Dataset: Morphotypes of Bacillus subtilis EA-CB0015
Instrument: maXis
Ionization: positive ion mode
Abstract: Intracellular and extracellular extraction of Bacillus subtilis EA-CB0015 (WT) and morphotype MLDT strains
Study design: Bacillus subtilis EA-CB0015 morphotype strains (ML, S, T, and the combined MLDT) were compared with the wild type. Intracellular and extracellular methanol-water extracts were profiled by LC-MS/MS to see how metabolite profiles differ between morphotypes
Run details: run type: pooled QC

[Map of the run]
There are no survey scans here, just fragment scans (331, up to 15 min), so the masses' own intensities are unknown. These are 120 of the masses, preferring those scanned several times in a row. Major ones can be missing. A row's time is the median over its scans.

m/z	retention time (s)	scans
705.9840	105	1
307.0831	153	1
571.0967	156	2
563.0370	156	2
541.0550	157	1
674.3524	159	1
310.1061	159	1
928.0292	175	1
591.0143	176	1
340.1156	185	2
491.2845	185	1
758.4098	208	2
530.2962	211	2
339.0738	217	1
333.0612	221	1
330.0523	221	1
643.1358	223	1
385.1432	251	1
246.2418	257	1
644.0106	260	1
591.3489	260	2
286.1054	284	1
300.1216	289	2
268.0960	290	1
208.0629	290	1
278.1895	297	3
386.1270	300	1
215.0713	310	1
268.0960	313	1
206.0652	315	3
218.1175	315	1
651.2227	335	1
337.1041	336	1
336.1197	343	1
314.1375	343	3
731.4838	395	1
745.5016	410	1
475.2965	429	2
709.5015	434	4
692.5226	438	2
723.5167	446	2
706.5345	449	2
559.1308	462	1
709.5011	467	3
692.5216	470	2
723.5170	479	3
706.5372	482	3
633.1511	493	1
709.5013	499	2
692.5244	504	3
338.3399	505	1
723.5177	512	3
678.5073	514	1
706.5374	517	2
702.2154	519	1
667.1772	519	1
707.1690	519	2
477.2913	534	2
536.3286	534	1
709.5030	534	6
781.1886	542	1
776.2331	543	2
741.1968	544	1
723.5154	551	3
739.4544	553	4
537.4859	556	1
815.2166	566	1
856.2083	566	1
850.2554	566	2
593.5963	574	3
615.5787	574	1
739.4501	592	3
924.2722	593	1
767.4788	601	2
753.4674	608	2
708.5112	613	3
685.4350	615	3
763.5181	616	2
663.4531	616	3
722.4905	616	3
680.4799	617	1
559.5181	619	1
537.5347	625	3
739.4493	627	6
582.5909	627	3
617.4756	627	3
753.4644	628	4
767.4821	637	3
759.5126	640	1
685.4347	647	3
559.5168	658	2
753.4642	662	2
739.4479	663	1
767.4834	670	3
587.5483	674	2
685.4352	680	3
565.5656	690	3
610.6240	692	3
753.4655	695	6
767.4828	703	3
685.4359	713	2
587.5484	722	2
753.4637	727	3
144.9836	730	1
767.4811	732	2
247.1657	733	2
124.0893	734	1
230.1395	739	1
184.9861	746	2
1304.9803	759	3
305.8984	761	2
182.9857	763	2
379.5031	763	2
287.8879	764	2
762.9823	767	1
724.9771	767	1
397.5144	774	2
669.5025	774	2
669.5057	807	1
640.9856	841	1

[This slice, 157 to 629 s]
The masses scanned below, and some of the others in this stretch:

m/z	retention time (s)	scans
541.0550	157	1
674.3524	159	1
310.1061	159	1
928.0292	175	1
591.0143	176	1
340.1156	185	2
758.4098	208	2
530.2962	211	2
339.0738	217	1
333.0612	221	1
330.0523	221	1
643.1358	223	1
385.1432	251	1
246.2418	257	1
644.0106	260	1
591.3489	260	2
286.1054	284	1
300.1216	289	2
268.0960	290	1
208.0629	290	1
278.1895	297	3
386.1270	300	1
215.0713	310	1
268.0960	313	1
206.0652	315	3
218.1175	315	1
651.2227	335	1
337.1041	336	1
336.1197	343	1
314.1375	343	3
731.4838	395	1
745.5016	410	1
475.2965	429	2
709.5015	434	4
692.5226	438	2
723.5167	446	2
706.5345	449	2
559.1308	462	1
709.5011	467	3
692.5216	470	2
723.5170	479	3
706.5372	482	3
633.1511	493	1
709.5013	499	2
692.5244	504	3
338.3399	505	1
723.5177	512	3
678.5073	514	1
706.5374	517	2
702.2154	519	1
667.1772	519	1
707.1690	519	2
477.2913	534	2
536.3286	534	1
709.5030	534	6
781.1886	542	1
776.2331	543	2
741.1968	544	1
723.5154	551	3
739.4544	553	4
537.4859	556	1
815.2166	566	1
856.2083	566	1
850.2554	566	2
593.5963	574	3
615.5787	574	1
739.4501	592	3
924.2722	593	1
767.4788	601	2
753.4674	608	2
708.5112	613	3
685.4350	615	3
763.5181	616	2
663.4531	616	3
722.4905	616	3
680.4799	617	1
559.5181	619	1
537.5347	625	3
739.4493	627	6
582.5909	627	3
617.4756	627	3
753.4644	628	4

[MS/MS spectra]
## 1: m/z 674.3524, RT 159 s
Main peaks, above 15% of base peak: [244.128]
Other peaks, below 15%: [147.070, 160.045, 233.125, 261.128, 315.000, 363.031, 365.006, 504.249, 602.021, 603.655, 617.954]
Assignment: C32H48N7O9+; most likely C32H47N7O9 as [M+H]+. No structure assigned. This scan alone may not settle the call. (p = 0.86).
Fragment ions:
- 233.125 C8H17N4O4+
- 261.128 C19H17O+
Structure candidates for C32H47N7O9 [M+H]+, most likely first:
- CC(N)C(=O)NC(C(=O)N1CCCC1C(=O)NC(Cc1ccc(O)cc1)C(=O)N1CCCC1C(=O)NC(CCC(N)=O)C(=O)O)C(C)C (0.10)
- CCC(C)C(NC(=O)CN)C(=O)N1CCCC1C(=O)NC(Cc1ccc(O)cc1)C(=O)N1CCCC1C(=O)NC(CCC(N)=O)C(=O)O (in silico) (0.03)
- none of these (0.87)

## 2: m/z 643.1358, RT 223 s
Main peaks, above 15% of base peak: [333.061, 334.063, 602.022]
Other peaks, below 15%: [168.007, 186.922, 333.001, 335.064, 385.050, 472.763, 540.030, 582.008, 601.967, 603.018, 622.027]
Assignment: Tentative composition C24H28N8NaO8S2+. (p = 0.79)

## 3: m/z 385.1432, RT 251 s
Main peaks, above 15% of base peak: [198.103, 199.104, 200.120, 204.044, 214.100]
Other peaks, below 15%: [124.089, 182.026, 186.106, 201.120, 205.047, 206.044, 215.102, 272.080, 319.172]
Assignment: C18H21N6O2S+; most likely C18H20N6O2S as [M+H]+. No structure assigned. (p = 0.94). Likely class: Benzene and substituted derivatives.
Fragment ions:
- 186.106 C8H16N3S+
Structure candidates for C18H20N6O2S [M+H]+, most likely first:
- Cc1cc(C)nc(Nc2ccc(S(=O)(=O)Nc3nc(C)cc(C)n3)cc2)n1 (in silico) (0.23)
- none of these (0.77)

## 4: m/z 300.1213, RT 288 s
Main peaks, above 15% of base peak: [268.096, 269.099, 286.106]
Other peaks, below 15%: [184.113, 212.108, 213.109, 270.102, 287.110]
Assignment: C17H18NO4+; most likely C17H17NO4 as [M+H]+. No structure assigned. (p = 1.00).
Fragment ions:
- 184.113 C13H14N+
- 212.108 C14H14NO+ (loss of C3H4O3)
- 268.096 C16H14NO3+ (loss of CH4O)
- 286.106 C16H16NO4+ (loss of CH2)
Structure candidates for C17H17NO4 [M+H]+, most likely first:
- COC(=O)c1cc2cc3c4c(c2oc1=O)CCCN4CCC3 (in silico) (0.20)
- none of these (0.80)

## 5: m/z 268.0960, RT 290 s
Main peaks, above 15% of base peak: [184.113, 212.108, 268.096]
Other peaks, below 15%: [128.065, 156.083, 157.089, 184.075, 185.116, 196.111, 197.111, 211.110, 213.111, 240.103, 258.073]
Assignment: The ion is C16H14NO3+. (p = 0.99).
Fragment ions:
- 184.113 C13H14N+ (loss of C3O3)
- 212.108 C14H14NO+ (loss of C2O2)
- 268.096 C16H14NO3+ (precursor)

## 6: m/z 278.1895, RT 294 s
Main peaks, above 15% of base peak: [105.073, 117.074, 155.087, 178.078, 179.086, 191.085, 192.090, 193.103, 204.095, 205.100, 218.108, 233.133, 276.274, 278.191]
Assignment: The ion is C20H24N+. (p = 1.00).
Fragment ions:
- 155.087 C12H11+
- 179.086 C14H11+ (loss of C6H13N)
- 191.085 C15H11+ (loss of C5H13N)
- 193.103 C15H13+ (loss of C5H11N)
- 205.100 C16H13+ (loss of C4H11N)
- 233.133 C18H17+ (loss of C2H7N)
- 278.191 C20H24N+ (precursor)

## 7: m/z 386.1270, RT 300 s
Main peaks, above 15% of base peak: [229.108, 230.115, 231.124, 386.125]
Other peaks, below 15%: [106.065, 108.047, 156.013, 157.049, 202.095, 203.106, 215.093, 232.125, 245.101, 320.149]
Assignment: C18H20N5O3S+; most likely C18H19N5O3S as [M+H]+. No structure assigned. (p = 0.96).
Fragment ions:
- 106.065 C7H8N+
- 108.047 C3H10NOS+
- 156.013 C6H6NO2S+
- 202.095 C6H12N5O3+
- 203.106 C13H15O2+
- 215.093 C11H11N4O+
- 229.108 C12H13N4O+
- 231.124 C12H15N4O+
- 245.101 C15H17OS+
- 320.149 C18H18N5O+ (loss of H2O2S)
- 386.125 C18H20N5O3S+ (precursor)
Structure candidates for C18H19N5O3S [M+H]+, most likely first:
- Nc1ccc(S(=O)(=O)Nc2nc3ccccc3nc2N2CCOCC2)cc1 (0.11)
- none of these (0.89)

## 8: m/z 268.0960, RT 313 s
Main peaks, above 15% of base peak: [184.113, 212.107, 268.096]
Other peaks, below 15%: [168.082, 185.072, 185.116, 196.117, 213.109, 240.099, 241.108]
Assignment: The ion is C16H14NO3+. (p = 0.99).
Fragment ions:
- 184.113 C13H14N+ (loss of C3O3)
- 212.107 C14H14NO+ (loss of C2O2)
- 268.096 C16H14NO3+ (precursor)

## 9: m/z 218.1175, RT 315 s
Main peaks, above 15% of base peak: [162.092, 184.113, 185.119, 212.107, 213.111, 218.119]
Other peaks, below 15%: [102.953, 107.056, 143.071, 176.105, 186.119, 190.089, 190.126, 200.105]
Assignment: The ion is C13H16NO2+. This scan alone may not settle the call.

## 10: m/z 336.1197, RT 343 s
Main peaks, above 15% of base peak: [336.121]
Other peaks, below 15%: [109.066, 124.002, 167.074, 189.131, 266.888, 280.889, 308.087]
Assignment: The ion is C18H19NNaO4+. This ion alone may not settle the call.

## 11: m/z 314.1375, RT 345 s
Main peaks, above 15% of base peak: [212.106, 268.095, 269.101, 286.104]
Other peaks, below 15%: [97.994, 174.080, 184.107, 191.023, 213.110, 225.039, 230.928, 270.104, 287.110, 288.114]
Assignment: [M+H]+ of C18H19NO4, probably Coumarin 314, CCOC(=O)c1cc2cc3c4c(c2oc1=O)CCCN4CCC3. This scan alone may not settle the call. (p = 0.89).
Fragment ions:
- 212.106 C14H14NO+
- 268.095 C16H14NO3+ (loss of C2H6O)
Structure candidates for C18H19NO4 [M+H]+, most likely first:
- Coumarin 314, CCOC(=O)c1cc2cc3c4c(c2oc1=O)CCCN4CCC3 (0.89)
- none of these (0.11)

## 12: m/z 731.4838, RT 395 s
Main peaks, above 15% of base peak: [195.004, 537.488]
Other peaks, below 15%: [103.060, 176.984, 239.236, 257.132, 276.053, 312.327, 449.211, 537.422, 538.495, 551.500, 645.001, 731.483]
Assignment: C37H73NaO10P+; most likely C37H73O10P as [M+Na]+. No structure assigned. (p = 0.89).
Fragment ions:
- 195.004 C3H9NaO6P+
- 239.236 C16H31O+
- 731.483 C37H73NaO10P+ (precursor)

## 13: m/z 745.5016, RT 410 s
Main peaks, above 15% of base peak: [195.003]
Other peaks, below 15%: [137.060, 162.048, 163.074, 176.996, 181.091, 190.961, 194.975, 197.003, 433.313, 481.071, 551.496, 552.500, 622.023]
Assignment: Tentative composition C38H75NaO10P+.
Fragment ions:
- 137.060 C8H9O2+
- 163.074 C8H12NaO2+
- 195.003 C3H9NaO6P+

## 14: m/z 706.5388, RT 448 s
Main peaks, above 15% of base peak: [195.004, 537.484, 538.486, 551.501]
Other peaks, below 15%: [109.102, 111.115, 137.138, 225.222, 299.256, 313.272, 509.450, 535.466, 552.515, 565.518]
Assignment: The ion is C38H77NO8P+. (p = 0.98).
Fragment ions:
- 109.102 C8H13+
- 225.222 C15H29O+
- 313.272 C19H37O3+
- 565.518 C36H69O4+

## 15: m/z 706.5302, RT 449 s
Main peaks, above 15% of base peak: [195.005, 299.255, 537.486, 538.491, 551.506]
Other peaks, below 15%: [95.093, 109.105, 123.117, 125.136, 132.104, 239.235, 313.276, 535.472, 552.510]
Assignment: The ion is C38H77NO8P+. (p = 0.95). Likely class: Glycerophospholipids. This scan alone may not settle the call.
Fragment ions:
- 123.117 C9H15+
- 195.005 C5H8O6P+
- 313.276 C19H37O3+
- 535.472 C34H63O4+
- 537.486 C34H65O4+
- 551.506 C35H67O4+

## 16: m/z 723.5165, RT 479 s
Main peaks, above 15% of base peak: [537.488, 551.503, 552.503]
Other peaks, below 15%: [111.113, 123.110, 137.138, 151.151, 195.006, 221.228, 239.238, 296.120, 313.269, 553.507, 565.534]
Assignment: Tentative composition C38H76O10P+.
Fragment ions:
- 195.006 C5H8O6P+
- 221.228 C16H29+
- 239.238 C16H31O+
- 537.488 C34H65O4+
- 551.503 C35H67O4+

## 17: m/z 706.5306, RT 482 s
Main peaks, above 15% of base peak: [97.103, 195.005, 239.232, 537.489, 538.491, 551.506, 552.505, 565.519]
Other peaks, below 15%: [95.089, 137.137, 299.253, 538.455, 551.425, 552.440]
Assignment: C38H77NO8P+; most likely C38H76NO8P as [M+H]+. No structure assigned. This scan alone may not settle the call. (p = 0.86).
Fragment ions:
- 97.103 C7H13+
- 195.005 C5H8O6P+
- 537.489 C34H65O4+
- 551.506 C35H67O4+
- 552.440 C29H63NO6P+
- 565.519 C36H69O4+
Structure candidates for C38H76NO8P [M+H]+, most likely first:
- PE-NMe2(16:0/15:0), CCCCCCCCCCCCCCCC(=O)OCC(COP(=O)(O)OCCN(C)C)OC(=O)CCCCCCCCCCCCCC (0.05)
- PE-NMe2(15:0/16:0), CCCCCCCCCCCCCCCC(=O)OC(COC(=O)CCCCCCCCCCCCCC)COP(=O)(O)OCCN(C)C (0.04)
- CCCCCCCCCCCCCCCC(=O)OC(COC(=O)CCCCCCCCCCCCCC)COP(=O)(O)OCCCCN (0.03)
- none of these (0.88)

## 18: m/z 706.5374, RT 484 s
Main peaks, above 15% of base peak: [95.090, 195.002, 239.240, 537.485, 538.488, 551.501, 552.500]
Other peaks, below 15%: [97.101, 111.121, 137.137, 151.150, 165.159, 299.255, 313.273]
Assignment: The ion is C38H77NO8P+. (p = 0.98).
Fragment ions:
- 97.101 C7H13+
- 151.150 C11H19+
- 313.273 C19H37O3+
- 552.500 C34H66NO4+

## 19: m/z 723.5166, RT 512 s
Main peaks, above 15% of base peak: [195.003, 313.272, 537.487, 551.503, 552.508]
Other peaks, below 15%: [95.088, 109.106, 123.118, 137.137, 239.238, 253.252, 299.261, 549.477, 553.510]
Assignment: Tentative composition C38H76O10P+.
Fragment ions:
- 123.118 C9H15+
- 239.238 C16H31O+
- 253.252 C17H33O+
- 299.261 C18H35O3+
- 313.272 C19H37O3+
- 537.487 C34H65O4+
- 551.503 C35H67O4+

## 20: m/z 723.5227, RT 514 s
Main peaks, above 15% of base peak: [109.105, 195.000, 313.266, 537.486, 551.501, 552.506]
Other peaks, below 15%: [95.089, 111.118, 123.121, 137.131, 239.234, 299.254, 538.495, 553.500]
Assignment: Tentative composition C38H76O10P+.
Fragment ions:
- 111.118 C8H15+

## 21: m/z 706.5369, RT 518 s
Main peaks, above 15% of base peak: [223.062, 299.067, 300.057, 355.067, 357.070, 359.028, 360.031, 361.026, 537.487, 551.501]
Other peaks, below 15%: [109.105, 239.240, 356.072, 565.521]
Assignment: Probably PE 33:0, C38H76NO8P, as [M+H]+.

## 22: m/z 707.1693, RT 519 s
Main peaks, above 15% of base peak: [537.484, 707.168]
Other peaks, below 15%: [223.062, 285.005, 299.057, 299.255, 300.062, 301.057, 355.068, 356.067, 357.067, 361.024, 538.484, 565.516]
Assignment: Likely siloxane background ion. This scan alone may not settle the call. (p = 0.93)

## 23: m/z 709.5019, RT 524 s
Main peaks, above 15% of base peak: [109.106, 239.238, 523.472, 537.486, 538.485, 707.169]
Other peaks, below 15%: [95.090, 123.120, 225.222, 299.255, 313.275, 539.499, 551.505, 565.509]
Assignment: C37H74O10P+; most likely C37H73O10P as [M+H]+. No structure assigned. (p = 0.75).
Fragment ions:
- 225.222 C15H29O+
- 239.238 C16H31O+
- 313.275 C19H37O3+
- 523.472 C33H63O4+
- 537.486 C34H65O4+
- 551.505 C35H67O4+

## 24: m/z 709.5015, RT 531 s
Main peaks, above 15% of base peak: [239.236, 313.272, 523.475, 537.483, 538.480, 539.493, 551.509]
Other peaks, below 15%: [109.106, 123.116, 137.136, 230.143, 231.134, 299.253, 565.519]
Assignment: C37H74O10P+; most likely C37H73O10P as [M+H]+. No structure assigned. (p = 0.75). Likely class: Glycerophospholipids.
Fragment ions:
- 123.116 C9H15+
- 239.236 C16H31O+
- 313.272 C19H37O3+
- 523.475 C33H63O4+
- 551.509 C35H67O4+
- 565.519 C36H69O4+

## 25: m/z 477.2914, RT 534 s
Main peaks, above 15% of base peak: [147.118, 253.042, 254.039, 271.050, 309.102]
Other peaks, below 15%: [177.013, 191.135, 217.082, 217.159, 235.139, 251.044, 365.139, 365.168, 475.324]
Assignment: By mass alone: 147.118 C11H15+. No confident formula. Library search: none.

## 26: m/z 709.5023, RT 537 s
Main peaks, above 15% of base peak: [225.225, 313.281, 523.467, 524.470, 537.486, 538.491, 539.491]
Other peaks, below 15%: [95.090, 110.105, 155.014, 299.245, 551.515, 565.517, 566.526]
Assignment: C37H74O10P+; most likely C37H73O10P as [M+H]+. No structure assigned. (p = 0.75) Likely class: Glycerophospholipids.

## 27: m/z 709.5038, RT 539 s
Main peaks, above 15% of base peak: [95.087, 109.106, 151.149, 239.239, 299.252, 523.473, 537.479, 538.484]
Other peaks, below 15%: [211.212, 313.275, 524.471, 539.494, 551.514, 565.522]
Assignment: Tentative composition C37H74O10P+. This scan alone may not settle the call. (p = 0.73).
Fragment ions:
- 151.149 C11H19+
- 239.239 C16H31O+
- 313.275 C19H37O3+
- 523.473 C33H63O4+
- 565.522 C36H69O4+

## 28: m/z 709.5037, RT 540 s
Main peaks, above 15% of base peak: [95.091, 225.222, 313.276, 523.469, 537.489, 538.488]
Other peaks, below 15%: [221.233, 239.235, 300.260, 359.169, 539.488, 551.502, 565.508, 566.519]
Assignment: Tentative composition C37H74O10P+. (p = 0.64).
Fragment ions:
- 225.222 C15H29O+
- 313.276 C19H37O3+
- 537.489 C34H65O4+

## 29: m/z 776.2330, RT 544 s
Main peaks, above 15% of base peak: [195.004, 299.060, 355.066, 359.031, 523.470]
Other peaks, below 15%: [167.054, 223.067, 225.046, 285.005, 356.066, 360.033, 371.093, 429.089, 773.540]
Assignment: Likely siloxane background ion. This scan alone may not settle the call. (p = 0.93)

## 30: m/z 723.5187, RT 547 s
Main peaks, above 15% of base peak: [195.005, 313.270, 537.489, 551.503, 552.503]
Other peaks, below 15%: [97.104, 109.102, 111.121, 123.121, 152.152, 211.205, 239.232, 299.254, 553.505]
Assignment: Tentative composition C38H76O10P+.
Fragment ions:
- 109.102 C8H13+
- 195.005 C5H8O6P+
- 211.205 C14H27O+
- 537.489 C34H65O4+
- 551.503 C35H67O4+

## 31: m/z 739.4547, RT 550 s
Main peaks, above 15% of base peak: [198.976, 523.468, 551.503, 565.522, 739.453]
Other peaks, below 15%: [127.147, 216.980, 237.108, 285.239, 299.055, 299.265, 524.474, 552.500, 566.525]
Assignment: By mass alone: 127.147 C9H19+. No confident formula. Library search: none.

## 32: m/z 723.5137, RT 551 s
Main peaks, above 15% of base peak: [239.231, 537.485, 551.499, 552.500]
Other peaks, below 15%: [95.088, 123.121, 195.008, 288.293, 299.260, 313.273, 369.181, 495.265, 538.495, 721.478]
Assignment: Tentative composition C38H76O10P+.
Fragment ions:
- 299.260 C18H35O3+
- 313.273 C19H37O3+

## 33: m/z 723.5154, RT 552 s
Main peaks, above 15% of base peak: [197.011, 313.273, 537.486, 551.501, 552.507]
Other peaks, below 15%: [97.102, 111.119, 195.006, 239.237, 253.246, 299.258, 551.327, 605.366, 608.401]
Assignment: Tentative composition C38H76O10P+.
Fragment ions:
- 97.102 C7H13+
- 195.006 C5H8O6P+
- 239.237 C16H31O+
- 299.258 C18H35O3+
- 313.273 C19H37O3+
- 537.486 C34H65O4+

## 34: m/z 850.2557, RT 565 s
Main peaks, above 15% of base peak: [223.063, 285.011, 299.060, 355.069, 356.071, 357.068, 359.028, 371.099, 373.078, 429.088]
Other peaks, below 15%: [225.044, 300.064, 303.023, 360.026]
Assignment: Likely siloxane background ion. (p = 0.95)

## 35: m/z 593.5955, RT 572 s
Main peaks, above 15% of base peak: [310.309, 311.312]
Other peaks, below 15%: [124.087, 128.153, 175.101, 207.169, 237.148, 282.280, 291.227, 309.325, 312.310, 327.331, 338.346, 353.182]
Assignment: [M+H]+ of C38H76N2O2; a weak lead is CCCCCCCCCCCCCCCCCC(=O)NCCNC(=O)CCCCCCCCCCCCCCCCC or something close to it. This scan alone may not settle the call. (p = 0.61).
Fragment ions:
- 309.325 C20H41N2+
- 310.309 C20H40NO+

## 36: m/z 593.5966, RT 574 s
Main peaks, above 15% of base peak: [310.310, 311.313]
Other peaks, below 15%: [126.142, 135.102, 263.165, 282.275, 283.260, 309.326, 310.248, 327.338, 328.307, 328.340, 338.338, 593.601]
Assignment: [M+H]+ of C38H76N2O2; a weak lead is CCCCCCCCCCCCCCCCCC(=O)NCCNC(=O)CCCCCCCCCCCCCCCCC or something close to it. This scan alone may not settle the call. (p = 0.61).
Fragment ions:
- 309.326 C20H41N2+
- 310.310 C20H40NO+
- 327.338 C20H43N2O+
- 593.601 C38H77N2O2+ (precursor)

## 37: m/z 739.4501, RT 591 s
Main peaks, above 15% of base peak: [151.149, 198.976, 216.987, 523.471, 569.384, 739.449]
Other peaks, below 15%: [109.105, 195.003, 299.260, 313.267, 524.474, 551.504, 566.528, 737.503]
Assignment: Tentative composition C38H69NaO10P+.
Fragment ions:
- 151.149 C11H19+
- 195.003 C3H9NaO6P+
- 198.976 C5H5NaO5P+
- 216.987 C5H7NaO6P+
- 299.260 C18H35O3+
- 739.449 C38H69NaO10P+ (precursor)

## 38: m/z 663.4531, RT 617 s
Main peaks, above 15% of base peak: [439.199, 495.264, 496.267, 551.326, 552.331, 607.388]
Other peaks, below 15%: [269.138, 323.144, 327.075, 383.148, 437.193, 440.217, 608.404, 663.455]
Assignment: [M+H]+ of C42H63O4P, probably Tris(2,4-di-tert-butylphenyl)phosphate, CC(C)(C)c1ccc(OP(=O)(Oc2ccc(C(C)(C)C)cc2C(C)(C)C)Oc2ccc(C(C)(C)C)cc2C(C)(C)C)c(C(C)(C)C)c1. (p = 0.80). Likely class: Organic phosphoric acids and derivatives.
Fragment ions:
- 495.264 C30H40O4P+
- 551.326 C34H48O4P+
- 607.388 C38H56O4P+ (loss of C4H8)
- 663.455 C42H64O4P+ (precursor)
Structure candidates for C42H63O4P [M+H]+, most likely first:
- Tris(2,4-di-tert-butylphenyl)phosphate, CC(C)(C)c1ccc(OP(=O)(Oc2ccc(C(C)(C)C)cc2C(C)(C)C)Oc2ccc(C(C)(C)C)cc2C(C)(C)C)c(C(C)(C)C)c1 (0.80)
- none of these (0.20)

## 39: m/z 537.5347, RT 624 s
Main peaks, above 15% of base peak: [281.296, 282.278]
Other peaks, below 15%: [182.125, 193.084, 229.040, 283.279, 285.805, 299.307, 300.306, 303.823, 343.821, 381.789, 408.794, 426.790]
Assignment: [M+H]+ of C34H68N2O2; a weak lead is N-[2-(hexadecanoylamino)ethyl]hexadecanamide, CCCCCCCCCCCCCCCC(=O)NCCNC(=O)CCCCCCCCCCCCCCC or something close to it. (p = 0.68).
Fragment ions:
- 281.296 C18H37N2+
- 282.278 C18H36NO+
- 299.307 C18H39N2O+

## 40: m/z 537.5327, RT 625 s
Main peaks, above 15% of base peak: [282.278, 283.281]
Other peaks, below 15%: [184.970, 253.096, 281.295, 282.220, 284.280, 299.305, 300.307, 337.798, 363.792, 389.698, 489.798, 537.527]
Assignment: [M+H]+ of C34H68N2O2; a weak lead is N-[2-(hexadecanoylamino)ethyl]hexadecanamide, CCCCCCCCCCCCCCCC(=O)NCCNC(=O)CCCCCCCCCCCCCCC or something close to it. (p = 0.68). Likely class: Fatty Acyls.
Fragment ions:
- 281.295 C18H37N2+
- 282.278 C18H36NO+
- 299.305 C18H39N2O+

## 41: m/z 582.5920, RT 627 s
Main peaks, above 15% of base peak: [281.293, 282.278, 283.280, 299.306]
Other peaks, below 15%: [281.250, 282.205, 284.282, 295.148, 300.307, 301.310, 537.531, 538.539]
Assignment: [M+NH4]+ of C36H72N2O2; probably N-[2-(hexadecanoylamino)ethyl]octadecanamide, CCCCCCCCCCCCCCCCCC(=O)NCCNC(=O)CCCCCCCCCCCCCCC or a near isomer. (p = 0.71).
Fragment ions:
- 282.278 C18H36NO+
- 299.306 C18H39N2O+

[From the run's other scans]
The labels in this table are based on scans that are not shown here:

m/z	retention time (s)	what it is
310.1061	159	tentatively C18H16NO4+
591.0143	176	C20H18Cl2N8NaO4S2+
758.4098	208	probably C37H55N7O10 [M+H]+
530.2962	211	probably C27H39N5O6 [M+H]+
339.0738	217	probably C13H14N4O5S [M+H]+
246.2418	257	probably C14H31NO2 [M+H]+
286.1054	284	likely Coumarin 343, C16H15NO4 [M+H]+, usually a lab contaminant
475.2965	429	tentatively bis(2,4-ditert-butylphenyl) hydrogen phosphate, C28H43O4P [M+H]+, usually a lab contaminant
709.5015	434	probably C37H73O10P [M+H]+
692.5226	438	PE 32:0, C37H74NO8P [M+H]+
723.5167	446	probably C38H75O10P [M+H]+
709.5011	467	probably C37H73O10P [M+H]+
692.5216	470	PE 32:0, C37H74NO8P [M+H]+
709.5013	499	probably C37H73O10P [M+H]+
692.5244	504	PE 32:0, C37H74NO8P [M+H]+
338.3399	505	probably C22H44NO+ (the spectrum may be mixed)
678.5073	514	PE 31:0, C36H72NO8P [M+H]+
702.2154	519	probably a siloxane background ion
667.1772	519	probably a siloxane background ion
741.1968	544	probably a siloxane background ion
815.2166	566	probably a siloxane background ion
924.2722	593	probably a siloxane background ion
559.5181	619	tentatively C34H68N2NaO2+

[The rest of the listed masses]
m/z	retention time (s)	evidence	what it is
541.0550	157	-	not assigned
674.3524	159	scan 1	probably C32H47N7O9 [M+H]+
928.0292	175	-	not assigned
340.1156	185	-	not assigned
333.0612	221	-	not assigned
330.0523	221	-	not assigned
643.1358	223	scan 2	tentatively C24H28N8NaO8S2+
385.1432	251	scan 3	probably C18H20N6O2S [M+H]+
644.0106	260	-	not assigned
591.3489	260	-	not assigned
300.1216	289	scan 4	probably C17H17NO4 [M+H]+
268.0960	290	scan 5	C16H14NO3+
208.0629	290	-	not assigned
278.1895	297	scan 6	C20H24N+
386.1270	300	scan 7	probably C18H19N5O3S [M+H]+
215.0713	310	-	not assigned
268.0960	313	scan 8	C16H14NO3+
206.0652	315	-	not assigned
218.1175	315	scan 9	probably C13H16NO2+
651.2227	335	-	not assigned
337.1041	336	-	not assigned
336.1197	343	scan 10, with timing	probably [M+Na]+ of the molecule that gives 314.1375 (likely Coumarin 314), usually a lab contaminant
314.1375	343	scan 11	likely Coumarin 314, C18H19NO4 [M+H]+, usually a lab contaminant
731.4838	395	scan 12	probably C37H73O10P [M+Na]+
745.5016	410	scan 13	tentatively C38H75NaO10P+
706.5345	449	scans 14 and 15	C38H77NO8P+
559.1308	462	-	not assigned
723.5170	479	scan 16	tentatively C38H76O10P+
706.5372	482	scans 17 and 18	probably C38H76NO8P [M+H]+
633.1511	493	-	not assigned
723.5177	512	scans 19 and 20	tentatively C38H76O10P+
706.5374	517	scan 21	likely PE 33:0, C38H76NO8P [M+H]+
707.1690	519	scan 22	probably a siloxane background ion
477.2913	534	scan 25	not assigned
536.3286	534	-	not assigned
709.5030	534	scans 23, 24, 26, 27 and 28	probably C37H73O10P [M+H]+
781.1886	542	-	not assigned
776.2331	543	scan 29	probably a siloxane background ion
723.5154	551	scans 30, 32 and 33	tentatively C38H76O10P+
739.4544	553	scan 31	not assigned
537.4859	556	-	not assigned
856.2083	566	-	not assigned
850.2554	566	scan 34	probably a siloxane background ion
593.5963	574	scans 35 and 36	tentatively CCCCCCCCCCCCCCCCCC(=O)NCCNC(=O)CCCCCCCCCCCCCCCCC or an isomer, C38H76N2O2 [M+H]+, usually a lab contaminant
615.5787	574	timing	probably [M+Na]+ of the molecule that gives 593.5963 (C38H76N2O2), usually a lab contaminant
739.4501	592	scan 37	tentatively C38H69NaO10P+
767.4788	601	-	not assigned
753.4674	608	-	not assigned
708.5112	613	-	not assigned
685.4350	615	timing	probably [M+Na]+ of the molecule that gives 663.4531 (likely Tris(2,4-di-tert-butylphenyl)phosphate), usually a lab contaminant
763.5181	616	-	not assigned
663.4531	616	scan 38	likely Tris(2,4-di-tert-butylphenyl)phosphate, C42H63O4P [M+H]+, usually a lab contaminant
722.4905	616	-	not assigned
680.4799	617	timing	probably [M+NH4]+ of the molecule that gives 663.4531 (likely Tris(2,4-di-tert-butylphenyl)phosphate), usually a lab contaminant
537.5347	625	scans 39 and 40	tentatively N-[2-(hexadecanoylamino)ethyl]hexadecanamide or an isomer, C34H68N2O2 [M+H]+, usually a lab contaminant
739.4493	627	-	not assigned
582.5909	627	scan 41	likely N-[2-(hexadecanoylamino)ethyl]octadecanamide or an isomer, C36H72N2O2 [M+NH4]+, usually a lab contaminant
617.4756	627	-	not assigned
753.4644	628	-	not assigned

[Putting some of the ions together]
- At 343 s, 2 masses probably come from one molecule, likely Coumarin 314 (C18H19NO4), usually a lab contaminant: 314.1375 [M+H]+ and 336.1197 [M+Na]+.
- At 574 s, 2 masses probably come from one molecule, tentatively CCCCCCCCCCCCCCCCCC(=O)NCCNC(=O)CCCCCCCCCCCCCCCCC or an isomer (C38H76N2O2), usually a lab contaminant: 593.5963 [M+H]+ and 615.5787 [M+Na]+.
- At 616 s, 3 masses probably come from one molecule, likely Tris(2,4-di-tert-butylphenyl)phosphate (C42H63O4P), usually a lab contaminant: 663.4531 [M+H]+, 685.4350 [M+Na]+ and 680.4799 [M+NH4]+.